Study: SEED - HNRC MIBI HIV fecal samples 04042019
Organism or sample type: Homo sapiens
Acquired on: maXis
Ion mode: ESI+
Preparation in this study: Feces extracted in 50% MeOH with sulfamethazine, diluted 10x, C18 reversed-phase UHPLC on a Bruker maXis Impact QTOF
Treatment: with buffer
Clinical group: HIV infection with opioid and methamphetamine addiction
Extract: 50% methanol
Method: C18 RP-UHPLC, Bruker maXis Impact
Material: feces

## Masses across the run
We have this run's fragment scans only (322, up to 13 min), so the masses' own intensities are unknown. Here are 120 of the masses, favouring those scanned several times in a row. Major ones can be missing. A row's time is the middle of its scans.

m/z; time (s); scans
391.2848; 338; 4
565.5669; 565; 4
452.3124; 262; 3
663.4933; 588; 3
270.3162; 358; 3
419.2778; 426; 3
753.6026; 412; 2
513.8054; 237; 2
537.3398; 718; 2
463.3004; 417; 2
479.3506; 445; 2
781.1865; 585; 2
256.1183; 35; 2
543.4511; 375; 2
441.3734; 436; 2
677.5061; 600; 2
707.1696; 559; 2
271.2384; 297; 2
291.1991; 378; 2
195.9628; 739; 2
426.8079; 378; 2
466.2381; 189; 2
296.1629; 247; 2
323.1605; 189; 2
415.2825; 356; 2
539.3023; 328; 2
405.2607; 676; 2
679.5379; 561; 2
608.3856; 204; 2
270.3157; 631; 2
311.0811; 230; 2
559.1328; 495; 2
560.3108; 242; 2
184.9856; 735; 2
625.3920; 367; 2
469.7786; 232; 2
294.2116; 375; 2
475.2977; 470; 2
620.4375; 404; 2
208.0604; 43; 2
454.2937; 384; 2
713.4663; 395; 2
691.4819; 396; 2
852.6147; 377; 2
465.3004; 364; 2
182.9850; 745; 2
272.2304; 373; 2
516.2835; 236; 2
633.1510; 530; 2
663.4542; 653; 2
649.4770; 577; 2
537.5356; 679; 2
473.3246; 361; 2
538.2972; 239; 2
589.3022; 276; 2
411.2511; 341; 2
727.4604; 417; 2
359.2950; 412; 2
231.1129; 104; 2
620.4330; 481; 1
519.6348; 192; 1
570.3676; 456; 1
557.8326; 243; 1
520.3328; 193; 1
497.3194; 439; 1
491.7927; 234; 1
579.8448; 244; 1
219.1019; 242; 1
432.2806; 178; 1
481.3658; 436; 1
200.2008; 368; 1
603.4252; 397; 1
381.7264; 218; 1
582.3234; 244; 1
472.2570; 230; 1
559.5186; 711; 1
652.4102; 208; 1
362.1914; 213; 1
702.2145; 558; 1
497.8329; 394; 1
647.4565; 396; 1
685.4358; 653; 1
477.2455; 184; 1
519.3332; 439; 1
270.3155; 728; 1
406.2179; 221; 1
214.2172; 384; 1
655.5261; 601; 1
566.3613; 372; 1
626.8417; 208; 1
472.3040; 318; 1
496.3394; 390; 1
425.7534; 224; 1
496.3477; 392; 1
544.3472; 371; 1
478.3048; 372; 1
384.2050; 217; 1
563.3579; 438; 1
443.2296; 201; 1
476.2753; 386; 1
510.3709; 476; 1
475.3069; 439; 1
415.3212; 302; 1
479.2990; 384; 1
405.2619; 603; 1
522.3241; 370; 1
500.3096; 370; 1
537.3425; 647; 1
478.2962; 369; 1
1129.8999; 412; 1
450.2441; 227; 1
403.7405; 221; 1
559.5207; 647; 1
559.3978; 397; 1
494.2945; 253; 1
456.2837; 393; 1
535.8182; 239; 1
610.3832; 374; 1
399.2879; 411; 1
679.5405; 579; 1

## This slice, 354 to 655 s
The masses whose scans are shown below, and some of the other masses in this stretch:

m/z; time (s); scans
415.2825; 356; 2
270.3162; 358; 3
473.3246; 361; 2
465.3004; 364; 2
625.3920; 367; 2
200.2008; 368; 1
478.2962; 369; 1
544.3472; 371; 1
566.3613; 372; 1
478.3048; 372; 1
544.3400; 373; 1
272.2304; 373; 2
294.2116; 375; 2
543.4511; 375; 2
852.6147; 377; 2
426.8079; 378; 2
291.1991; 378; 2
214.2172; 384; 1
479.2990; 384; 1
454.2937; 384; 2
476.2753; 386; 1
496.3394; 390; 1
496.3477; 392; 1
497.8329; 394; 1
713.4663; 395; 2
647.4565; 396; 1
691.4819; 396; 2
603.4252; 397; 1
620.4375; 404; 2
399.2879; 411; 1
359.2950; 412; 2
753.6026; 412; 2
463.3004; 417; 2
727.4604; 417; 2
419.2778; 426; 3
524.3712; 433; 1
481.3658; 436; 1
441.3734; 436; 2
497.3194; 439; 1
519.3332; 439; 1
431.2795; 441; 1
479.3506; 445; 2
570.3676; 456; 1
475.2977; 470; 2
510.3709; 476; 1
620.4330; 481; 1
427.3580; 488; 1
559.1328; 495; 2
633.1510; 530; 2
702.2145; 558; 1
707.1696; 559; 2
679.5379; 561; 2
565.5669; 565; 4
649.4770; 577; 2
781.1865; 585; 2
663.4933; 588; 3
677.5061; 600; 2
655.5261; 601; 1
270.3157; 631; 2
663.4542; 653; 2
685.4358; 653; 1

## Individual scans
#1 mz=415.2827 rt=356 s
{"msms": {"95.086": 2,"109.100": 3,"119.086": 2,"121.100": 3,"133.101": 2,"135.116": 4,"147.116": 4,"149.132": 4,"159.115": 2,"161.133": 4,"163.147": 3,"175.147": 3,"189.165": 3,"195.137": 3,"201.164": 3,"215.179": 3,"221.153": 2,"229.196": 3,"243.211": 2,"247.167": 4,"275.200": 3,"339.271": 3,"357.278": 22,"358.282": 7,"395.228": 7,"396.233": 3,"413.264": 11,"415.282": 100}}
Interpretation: Deoxycholic acid, CC(CCC(=O)O)C1CCC2C3CCC4CC(O)CCC4(C)C3CC(O)C12C or a close isomer (C24H40O4, [M+Na]+).
Candidates for C24H40O4 [M+Na]+, with the chance of each:
- Deoxycholic acid, CC(CCC(=O)O)C1CCC2C3CCC4CC(O)CCC4(C)C3CC(O)C12C: 0.45
- CC(CCC(=O)O)C1CCC2C3CCC4CC(O)CCC4(C)C3C(O)CC12C: 0.06
- ChenoDeoxyCholic acid, CC(CCC(=O)O)C1CCC2C3C(O)CC4CC(O)CCC4(C)C3CCC12C: 0.05
- CC(CCC(=O)O)C1CC(O)C2C3CCC4CC(O)CCC4(C)C3CCC12C: 0.03
- Avideoxycholic acid, CC(CCC(=O)O)C1C(O)CC2C3CCC4CC(O)CCC4(C)C3CCC21C: 0.03
- something else: 0.38
Assigned peaks:
- 415.282 = C24H40NaO4+ (precursor)
- 275.200 = C18H27O2+
- 247.167 = C14H24NaO2+
- 243.211 = C18H27+
- 229.196 = C17H25+
- 221.153 = C14H21O2+
- 215.179 = C16H23+
- 201.164 = C15H21+
- 195.137 = C12H19O2+
- 161.133 = C12H17+
- 149.132 = C11H17+
- 147.116 = C11H15+
- 135.116 = C10H15+
- 133.101 = C10H13+
- 119.086 = C9H11+
- 95.086 = C7H11+

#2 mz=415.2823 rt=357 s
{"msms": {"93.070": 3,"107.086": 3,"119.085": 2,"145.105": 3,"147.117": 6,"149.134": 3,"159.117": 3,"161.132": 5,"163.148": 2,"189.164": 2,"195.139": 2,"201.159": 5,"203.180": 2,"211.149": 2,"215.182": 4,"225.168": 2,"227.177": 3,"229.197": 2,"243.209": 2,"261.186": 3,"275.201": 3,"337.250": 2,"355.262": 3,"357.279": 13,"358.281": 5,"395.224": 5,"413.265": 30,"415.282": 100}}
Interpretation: Composition C24H40NaO4+; not identified further.

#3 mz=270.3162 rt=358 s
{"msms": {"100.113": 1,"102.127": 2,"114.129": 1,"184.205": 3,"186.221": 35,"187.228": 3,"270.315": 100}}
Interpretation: Composition C18H40N+; not identified further. Class: Organonitrogen compounds.
Assigned peaks:
- 270.315 = C18H40N+ (precursor)
- 186.221 = C12H28N+ (C6H12 lost)
- 184.205 = C12H26N+ (C6H14 lost)
- 102.127 = C6H16N+

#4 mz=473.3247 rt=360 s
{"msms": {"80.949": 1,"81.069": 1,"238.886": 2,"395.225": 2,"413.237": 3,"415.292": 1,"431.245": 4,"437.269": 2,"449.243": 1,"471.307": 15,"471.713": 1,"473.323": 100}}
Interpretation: Ion formula probably C27H46NaO5+. A better scan would help confirm this.

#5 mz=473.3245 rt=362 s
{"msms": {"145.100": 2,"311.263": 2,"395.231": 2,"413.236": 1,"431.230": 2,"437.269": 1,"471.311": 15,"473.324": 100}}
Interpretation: Ion formula probably C27H46NaO5+. A better scan would help confirm this.

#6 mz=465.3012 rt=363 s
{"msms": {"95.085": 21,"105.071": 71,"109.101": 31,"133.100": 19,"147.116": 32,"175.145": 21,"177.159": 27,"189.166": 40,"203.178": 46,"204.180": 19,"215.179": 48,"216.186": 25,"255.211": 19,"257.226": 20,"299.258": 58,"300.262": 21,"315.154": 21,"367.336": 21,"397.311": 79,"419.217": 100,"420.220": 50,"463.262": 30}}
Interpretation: Ion formula probably C30H41O4+. A better scan would help confirm this.

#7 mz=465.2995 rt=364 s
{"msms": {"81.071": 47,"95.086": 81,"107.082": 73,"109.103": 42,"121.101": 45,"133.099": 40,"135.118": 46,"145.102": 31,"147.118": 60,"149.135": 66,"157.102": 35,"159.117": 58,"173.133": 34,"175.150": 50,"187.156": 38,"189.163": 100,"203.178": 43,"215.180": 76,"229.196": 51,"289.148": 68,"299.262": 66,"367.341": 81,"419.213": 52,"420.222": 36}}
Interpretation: Ion formula probably C30H41O4+.

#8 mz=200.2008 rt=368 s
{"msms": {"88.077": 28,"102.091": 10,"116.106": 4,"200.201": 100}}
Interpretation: Composition C12H26NO+; not identified further. A better scan would help confirm this.

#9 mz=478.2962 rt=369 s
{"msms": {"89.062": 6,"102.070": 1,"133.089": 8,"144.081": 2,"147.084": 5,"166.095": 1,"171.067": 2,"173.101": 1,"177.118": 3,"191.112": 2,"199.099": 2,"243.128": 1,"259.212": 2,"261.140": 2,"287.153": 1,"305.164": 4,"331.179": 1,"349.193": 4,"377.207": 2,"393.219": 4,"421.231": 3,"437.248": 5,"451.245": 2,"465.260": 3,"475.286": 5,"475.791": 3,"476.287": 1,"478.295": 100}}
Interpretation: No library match. Formula: undetermined. Low-mass fragments fit 171.067 C9H7N4+, 144.081 C10H10N+.

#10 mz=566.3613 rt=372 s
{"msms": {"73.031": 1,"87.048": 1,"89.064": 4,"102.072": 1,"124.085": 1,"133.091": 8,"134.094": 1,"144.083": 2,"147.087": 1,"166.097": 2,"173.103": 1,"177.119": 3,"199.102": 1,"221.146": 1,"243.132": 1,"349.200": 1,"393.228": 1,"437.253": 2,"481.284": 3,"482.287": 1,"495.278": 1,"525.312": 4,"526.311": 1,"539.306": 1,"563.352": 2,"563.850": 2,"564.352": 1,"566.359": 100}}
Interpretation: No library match. Formula: undetermined. Low-mass fragments fit 173.103 C6H13N4O2+, 166.097 C8H12N3O+.

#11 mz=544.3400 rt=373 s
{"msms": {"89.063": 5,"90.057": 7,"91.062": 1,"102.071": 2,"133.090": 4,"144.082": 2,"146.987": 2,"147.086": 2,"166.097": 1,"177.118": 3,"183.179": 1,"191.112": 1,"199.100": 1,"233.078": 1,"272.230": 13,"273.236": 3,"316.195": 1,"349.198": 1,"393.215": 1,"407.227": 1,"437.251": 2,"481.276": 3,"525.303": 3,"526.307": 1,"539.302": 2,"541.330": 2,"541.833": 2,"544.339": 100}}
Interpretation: Ion formula probably C33H47NNaO4+. This ion alone may not settle the call.

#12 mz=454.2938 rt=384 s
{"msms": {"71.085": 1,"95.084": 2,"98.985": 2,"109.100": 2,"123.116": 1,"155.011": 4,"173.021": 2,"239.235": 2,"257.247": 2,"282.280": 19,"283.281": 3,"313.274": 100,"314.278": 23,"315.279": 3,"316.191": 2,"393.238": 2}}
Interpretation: Lipid: LPE 16:0 (C21H44NO7P, [M+H]+).
Assigned peaks:
- 313.274 = C19H37O3+
- 282.280 = C18H36NO+
- 155.011 = C3H8O5P+

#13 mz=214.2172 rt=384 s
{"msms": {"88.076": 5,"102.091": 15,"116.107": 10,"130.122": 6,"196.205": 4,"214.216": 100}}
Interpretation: Likely formula C13H27NO ([M+H]+, ion C13H28NO+). Class: Fatty Acyls.
Candidates for C13H27NO [M+H]+, with the chance of each:
- N-methyldodecanamide, CCCCCCCCCCCC(=O)NC: 0.13
- Tridecanamide, CCCCCCCCCCCCC(N)=O: 0.06
- something else: 0.81
Assigned peaks:
- 214.216 = C13H28NO+ (precursor)
- 196.205 = C13H26N+ (H2O lost)
- 130.122 = C7H16NO+ (C6H12 lost)
- 116.107 = C6H14NO+ (C7H14 lost)
- 102.091 = C5H12NO+
- 88.076 = C4H10NO+

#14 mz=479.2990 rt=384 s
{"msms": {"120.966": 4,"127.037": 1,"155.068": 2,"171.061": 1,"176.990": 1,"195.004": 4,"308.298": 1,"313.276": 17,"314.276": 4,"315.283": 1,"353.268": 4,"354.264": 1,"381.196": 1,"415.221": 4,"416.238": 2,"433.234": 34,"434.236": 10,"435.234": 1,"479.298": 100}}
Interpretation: Ion formula probably C25H44NaO7+. This ion alone may not settle the call.

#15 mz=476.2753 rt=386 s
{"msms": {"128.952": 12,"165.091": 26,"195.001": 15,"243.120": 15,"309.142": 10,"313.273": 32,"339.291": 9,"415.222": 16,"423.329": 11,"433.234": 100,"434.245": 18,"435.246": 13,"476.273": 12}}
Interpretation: Comes out with scan 12, and the two masses fit one molecule, C21H44NO7P, as [M+H]+ there and [M+Na]+ here. Likely the lipid LPE 16:0 (C21H44NO7P, [M+Na]+).
Assigned peaks:
- 476.273 = C21H44NNaO7P+ (precursor)
- 433.234 = C19H39NaO7P+ (C2H5N lost)
- 415.222 = C19H37NaO6P+ (C2H7NO lost)
- 313.273 = C19H37O3+
- 165.091 = C10H13O2+

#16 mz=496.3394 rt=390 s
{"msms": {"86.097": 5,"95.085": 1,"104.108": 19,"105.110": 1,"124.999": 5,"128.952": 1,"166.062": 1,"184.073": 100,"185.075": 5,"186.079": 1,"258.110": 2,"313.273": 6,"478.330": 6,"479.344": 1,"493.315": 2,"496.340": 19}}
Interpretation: LPC 16:0, C24H50NO7P, [M+H]+; lysophosphatidylcholine by its class-specific fragments.
Assigned peaks:
- 496.340 = C24H51NO7P+ (precursor)
- 478.330 = C24H49NO6P+ (H2O lost)
- 313.273 = C19H37O3+
- 184.073 = C5H15NO4P+
- 124.999 = C2H6O4P+
- 104.108 = C5H14NO+
- 86.097 = C5H12N+

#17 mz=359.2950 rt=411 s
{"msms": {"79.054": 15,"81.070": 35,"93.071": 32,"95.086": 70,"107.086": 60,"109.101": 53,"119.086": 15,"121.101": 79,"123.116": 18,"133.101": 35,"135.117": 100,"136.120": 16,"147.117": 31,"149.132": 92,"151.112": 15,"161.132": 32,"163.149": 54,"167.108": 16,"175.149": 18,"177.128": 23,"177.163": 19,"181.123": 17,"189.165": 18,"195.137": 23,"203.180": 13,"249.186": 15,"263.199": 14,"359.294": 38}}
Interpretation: Composition C24H39O2+; not identified further. Class: Steroids and steroid derivatives.
Assigned peaks:
- 359.294 = C24H39O2+ (precursor)
- 249.186 = C16H25O2+
- 203.180 = C15H23+
- 195.137 = C12H19O2+
- 189.165 = C14H21+
- 181.123 = C11H17O2+
- 177.163 = C13H21+
- 177.128 = C12H17O+
- 175.149 = C13H19+
- 167.108 = C10H15O2+
- 163.149 = C12H19+
- 161.132 = C12H17+
- 151.112 = C10H15O+
- 149.132 = C11H17+
- 147.117 = C11H15+
- 135.117 = C10H15+
- 133.101 = C10H13+
- 123.116 = C9H15+
- 121.101 = C9H13+
- 119.086 = C9H11+
- 109.101 = C8H13+
- 107.086 = C8H11+
- 95.086 = C7H11+
- 93.071 = C7H9+
- 81.070 = C6H9+
- 79.054 = C6H7+

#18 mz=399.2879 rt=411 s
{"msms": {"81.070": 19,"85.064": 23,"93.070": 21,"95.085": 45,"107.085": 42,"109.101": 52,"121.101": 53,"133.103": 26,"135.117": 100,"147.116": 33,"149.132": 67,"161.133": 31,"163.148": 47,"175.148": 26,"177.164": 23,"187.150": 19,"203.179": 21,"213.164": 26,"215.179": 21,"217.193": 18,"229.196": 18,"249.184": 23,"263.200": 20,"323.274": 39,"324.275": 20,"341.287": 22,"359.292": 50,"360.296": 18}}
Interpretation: Level 2: Lithocholic acid | C24H40O3 | [M+Na]+ | CC(CCC(=O)O)C1CCC2C3CCC4CC(O)CCC4(C)C3CCC12C.
Assigned peaks:
- 323.274 = C24H35+
- 263.200 = C17H27O2+
- 249.184 = C16H25O2+
- 215.179 = C16H23+
- 213.164 = C16H21+
- 203.179 = C15H23+
- 177.164 = C13H21+
- 175.148 = C13H19+
- 163.148 = C12H19+
- 161.133 = C12H17+
- 149.132 = C11H17+
- 147.116 = C11H15+
- 135.117 = C10H15+
- 121.101 = C9H13+
- 109.101 = C8H13+
- 107.085 = C8H11+
- 95.085 = C7H11+

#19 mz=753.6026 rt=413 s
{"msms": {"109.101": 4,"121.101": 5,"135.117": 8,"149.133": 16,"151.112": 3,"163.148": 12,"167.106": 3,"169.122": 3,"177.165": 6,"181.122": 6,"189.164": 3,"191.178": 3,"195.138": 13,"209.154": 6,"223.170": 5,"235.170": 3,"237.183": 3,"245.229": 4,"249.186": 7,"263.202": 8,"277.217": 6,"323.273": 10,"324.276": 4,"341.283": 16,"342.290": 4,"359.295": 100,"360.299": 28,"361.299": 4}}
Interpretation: Composition C48H81O6+; not identified further. Class: Steroids and steroid derivatives.
Assigned peaks:
- 359.295 = C24H39O2+
- 341.283 = C24H37O+
- 323.273 = C24H35+
- 277.217 = C18H29O2+
- 223.170 = C14H23O2+
- 209.154 = C13H21O2+
- 195.138 = C12H19O2+
- 181.122 = C11H17O2+
- 163.148 = C12H19+
- 149.133 = C11H17+
- 135.117 = C10H15+
- 121.101 = C9H13+
- 109.101 = C8H13+

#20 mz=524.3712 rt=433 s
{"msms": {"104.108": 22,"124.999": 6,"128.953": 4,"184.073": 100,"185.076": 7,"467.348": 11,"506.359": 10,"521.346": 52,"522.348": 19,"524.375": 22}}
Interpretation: LPC 18:0, C26H54NO7P, [M+H]+; lysophosphatidylcholine by its class-specific fragments.
Assigned peaks:
- 524.375 = C26H55NO7P+ (precursor)
- 506.359 = C26H53NO6P+ (H2O lost)
- 467.348 = C24H52O6P+ (C2H3NO lost)
- 184.073 = C5H15NO4P+
- 124.999 = C2H6O4P+
- 104.108 = C5H14NO+

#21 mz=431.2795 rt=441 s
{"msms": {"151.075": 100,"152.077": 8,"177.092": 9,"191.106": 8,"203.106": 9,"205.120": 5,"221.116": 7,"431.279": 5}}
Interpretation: Level 4: C26H38O5 | [M+H]+.
Assigned peaks:
- 431.279 = C26H39O5+ (precursor)
- 221.116 = C13H17O3+
- 203.106 = C13H15O2+
- 191.106 = C12H15O2+
- 177.092 = C11H13O2+
- 151.075 = C9H11O2+

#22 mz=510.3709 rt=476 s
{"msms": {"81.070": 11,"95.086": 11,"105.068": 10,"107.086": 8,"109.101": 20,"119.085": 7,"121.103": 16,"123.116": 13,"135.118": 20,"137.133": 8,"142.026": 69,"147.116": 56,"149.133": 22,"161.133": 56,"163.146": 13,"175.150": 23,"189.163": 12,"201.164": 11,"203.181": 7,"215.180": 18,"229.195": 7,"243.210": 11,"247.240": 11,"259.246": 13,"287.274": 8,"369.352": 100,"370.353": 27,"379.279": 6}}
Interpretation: C29H52NO4P, [M+H]+: CC(C)CCCC(C)C1CCC2C3CC=C4CC(OP(=O)(O)OCCN)CCC4(C)C3CCC12C or an isomer (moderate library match).
Assigned peaks:
- 369.352 = C27H45+
- 287.274 = C21H35+
- 243.210 = C18H27+
- 229.195 = C17H25+
- 215.180 = C16H23+
- 201.164 = C15H21+
- 189.163 = C14H21+
- 161.133 = C12H17+
- 149.133 = C11H17+
- 147.116 = C11H15+
- 142.026 = C2H9NO4P+
- 137.133 = C10H17+
- 123.116 = C9H15+
- 119.085 = C9H11+
- 109.101 = C8H13+
- 107.086 = C8H11+
- 95.086 = C7H11+
- 81.070 = C6H9+

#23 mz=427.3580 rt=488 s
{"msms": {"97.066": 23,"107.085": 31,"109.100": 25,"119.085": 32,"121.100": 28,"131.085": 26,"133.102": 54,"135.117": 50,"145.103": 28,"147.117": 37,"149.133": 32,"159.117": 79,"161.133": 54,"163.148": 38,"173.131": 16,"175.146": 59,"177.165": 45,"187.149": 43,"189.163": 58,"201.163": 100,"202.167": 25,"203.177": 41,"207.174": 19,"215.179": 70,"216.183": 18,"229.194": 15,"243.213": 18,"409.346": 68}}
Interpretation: Composition C29H47O2+; not identified further.
Assigned peaks:
- 409.346 = C29H45O+ (H2O lost)
- 229.194 = C17H25+
- 215.179 = C16H23+
- 207.174 = C14H23O+
- 201.163 = C15H21+
- 189.163 = C14H21+
- 187.149 = C14H19+
- 177.165 = C13H21+
- 163.148 = C12H19+
- 161.133 = C12H17+
- 159.117 = C12H15+
- 149.133 = C11H17+
- 147.117 = C11H15+
- 135.117 = C10H15+
- 133.102 = C10H13+
- 131.085 = C10H11+
- 119.085 = C9H11+
- 107.085 = C8H11+
- 97.066 = C6H9O+

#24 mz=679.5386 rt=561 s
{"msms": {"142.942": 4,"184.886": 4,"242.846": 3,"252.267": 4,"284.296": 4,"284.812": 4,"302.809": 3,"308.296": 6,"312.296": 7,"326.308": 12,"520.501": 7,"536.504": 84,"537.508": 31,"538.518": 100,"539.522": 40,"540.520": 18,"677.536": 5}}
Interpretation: Lipid PE-Cer 34:0;O3 (C36H75N2O7P, [M+H]+); chains and positions are not fixed.
Assigned peaks:
- 538.518 = C34H68NO3+
- 536.504 = C34H66NO3+
- 308.296 = C20H38NO+

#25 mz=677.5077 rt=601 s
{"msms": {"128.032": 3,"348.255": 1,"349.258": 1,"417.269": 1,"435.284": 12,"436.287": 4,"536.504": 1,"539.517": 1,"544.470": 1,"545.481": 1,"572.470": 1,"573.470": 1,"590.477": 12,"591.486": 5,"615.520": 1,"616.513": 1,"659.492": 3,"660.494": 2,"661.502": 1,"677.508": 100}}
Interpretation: Likely formula C37H70N2O7 ([M+Na]+, ion C37H70N2NaO7+). Class: Carboxylic acids and derivatives.
Candidates for C37H70N2O7 [M+Na]+, with the chance of each:
- CC(C)CCCCCCCCCCCC(=O)OC(CCCCCCCCCCCC(C)C)CC(=O)NCC(=O)NC(CO)C(=O)O: 0.48
- NAGlySer 15:0/17:0, CCCCCCCCCCCCCCC(=O)OC(CCCCCCCC)CCCCCCCC(=O)NCC(=O)NC(CO)C(=O)O: 0.07
- CCCC(C)CCCCCCCCCC(CC(=O)NCC(=O)NC(CO)C(=O)O)OC(=O)CCCCCCCCCCCC(C)C: 0.05
- something else: 0.40
Assigned peaks:
- 677.508 = C37H70N2NaO7+ (precursor)
- 573.470 = C33H65O7+
- 572.470 = C36H62NO4+
- 536.504 = C34H66NO3+
- 435.284 = C22H40N2NaO5+
- 348.255 = C24H32N2+•
- 128.032 = C3H7NNaO3+

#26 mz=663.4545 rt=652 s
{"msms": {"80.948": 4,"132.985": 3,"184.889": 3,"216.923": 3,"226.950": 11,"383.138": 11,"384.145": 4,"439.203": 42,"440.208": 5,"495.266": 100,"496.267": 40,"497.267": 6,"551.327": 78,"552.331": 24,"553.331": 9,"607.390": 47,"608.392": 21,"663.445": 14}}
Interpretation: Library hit: Tris(2,4-di-tert-butylphenyl)phosphate; C42H63O4P; [M+H]+; CC(C)(C)c1ccc(OP(=O)(Oc2ccc(C(C)(C)C)cc2C(C)(C)C)Oc2ccc(C(C)(C)C)cc2C(C)(C)C)c(C(C)(C)C)c1. (Organic phosphoric acids and derivatives).
Assigned peaks:
- 607.390 = C38H56O4P+ (C4H8 lost)
- 551.327 = C34H48O4P+
- 495.266 = C30H40O4P+
- 439.203 = C26H32O4P+

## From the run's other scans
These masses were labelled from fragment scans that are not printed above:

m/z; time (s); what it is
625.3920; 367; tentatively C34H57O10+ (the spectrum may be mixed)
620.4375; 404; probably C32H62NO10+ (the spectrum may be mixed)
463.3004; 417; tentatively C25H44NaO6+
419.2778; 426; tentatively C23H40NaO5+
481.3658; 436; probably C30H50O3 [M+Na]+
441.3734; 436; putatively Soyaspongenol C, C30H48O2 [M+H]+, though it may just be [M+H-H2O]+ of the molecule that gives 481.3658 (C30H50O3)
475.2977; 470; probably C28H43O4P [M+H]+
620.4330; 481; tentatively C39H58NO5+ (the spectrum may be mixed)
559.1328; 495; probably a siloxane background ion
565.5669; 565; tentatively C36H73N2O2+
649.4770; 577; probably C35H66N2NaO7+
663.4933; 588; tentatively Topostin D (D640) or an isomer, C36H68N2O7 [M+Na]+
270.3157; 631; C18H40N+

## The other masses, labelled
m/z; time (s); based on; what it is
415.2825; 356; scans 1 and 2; Deoxycholic acid or an isomer, C24H40O4 [M+Na]+
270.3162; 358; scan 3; C18H40N+
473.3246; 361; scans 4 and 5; tentatively C27H46NaO5+
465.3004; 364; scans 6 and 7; tentatively C30H41O4+
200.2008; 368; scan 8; probably C12H26NO+
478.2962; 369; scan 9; unknown
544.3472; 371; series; probably an ethoxylated polymer, one of a series 44.026 Da apart in neutral mass
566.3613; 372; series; probably an ethoxylated polymer, one of a series 44.026 Da apart in neutral mass
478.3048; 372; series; probably an ethoxylated polymer, one of a series 44.026 Da apart in neutral mass
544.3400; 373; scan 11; tentatively C33H47NNaO4+
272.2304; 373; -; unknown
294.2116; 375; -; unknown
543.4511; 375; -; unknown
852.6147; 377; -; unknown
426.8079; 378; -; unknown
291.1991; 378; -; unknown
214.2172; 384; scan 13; probably C13H27NO [M+H]+
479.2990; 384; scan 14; tentatively C25H44NaO7+
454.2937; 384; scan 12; LPE 16:0, C21H44NO7P [M+H]+
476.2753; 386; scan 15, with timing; probably [M+Na]+ of the molecule that gives 454.2937 (LPE 16:0)
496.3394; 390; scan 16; LPC 16:0, C24H50NO7P [M+H]+
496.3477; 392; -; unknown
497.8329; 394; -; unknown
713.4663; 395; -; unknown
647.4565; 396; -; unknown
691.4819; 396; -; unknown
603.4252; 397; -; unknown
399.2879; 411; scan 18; putatively Lithocholic acid, C24H40O3 [M+Na]+
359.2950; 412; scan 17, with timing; probably [M+H-H2O]+ of the molecule that gives 399.2879 (putatively Lithocholic acid)
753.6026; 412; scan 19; C48H81O6+
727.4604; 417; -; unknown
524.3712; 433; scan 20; LPC 18:0, C26H54NO7P [M+H]+
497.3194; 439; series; probably an ethoxylated polymer, one of a series 44.026 Da apart in neutral mass
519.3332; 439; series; probably an ethoxylated polymer, one of a series 44.026 Da apart in neutral mass
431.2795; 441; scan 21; probably C26H38O5 [M+H]+
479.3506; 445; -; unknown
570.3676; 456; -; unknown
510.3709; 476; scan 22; tentatively CC(C)CCCC(C)C1CCC2C3CC=C4CC(OP(=O)(O)OCCN)CCC4(C)C3CCC12C or an isomer, C29H52NO4P [M+H]+
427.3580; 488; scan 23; C29H47O2+
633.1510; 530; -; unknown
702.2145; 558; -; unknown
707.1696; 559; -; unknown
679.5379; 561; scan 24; PE-Cer 34:0;O3, C36H75N2O7P [M+H]+
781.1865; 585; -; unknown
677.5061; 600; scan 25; probably C37H70N2O7 [M+Na]+
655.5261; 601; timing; probably [M+H]+ of the molecule that gives 677.5061 (C37H70N2O7)
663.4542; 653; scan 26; putatively Tris(2,4-di-tert-butylphenyl)phosphate, C42H63O4P [M+H]+, usually a lab contaminant
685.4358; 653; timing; probably [M+Na]+ of the molecule that gives 663.4542 (putatively Tris(2,4-di-tert-butylphenyl)phosphate), usually a lab contaminant

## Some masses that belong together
- At 384 s, 2 masses probably come from one molecule, LPE 16:0 (C21H44NO7P): 454.2937 [M+H]+ and 476.2753 [M+Na]+.
- At 411 s, 2 masses probably come from one molecule, putatively Lithocholic acid (C24H40O3): 399.2879 [M+Na]+ and 359.2950 [M+H-H2O]+.
- At 600 s, 2 masses probably come from one molecule, C37H70N2O7: 677.5061 [M+Na]+ and 655.5261 [M+H]+.
- At 653 s, 2 masses probably come from one molecule, putatively Tris(2,4-di-tert-butylphenyl)phosphate (C42H63O4P), usually a lab contaminant: 663.4542 [M+H]+ and 685.4358 [M+Na]+.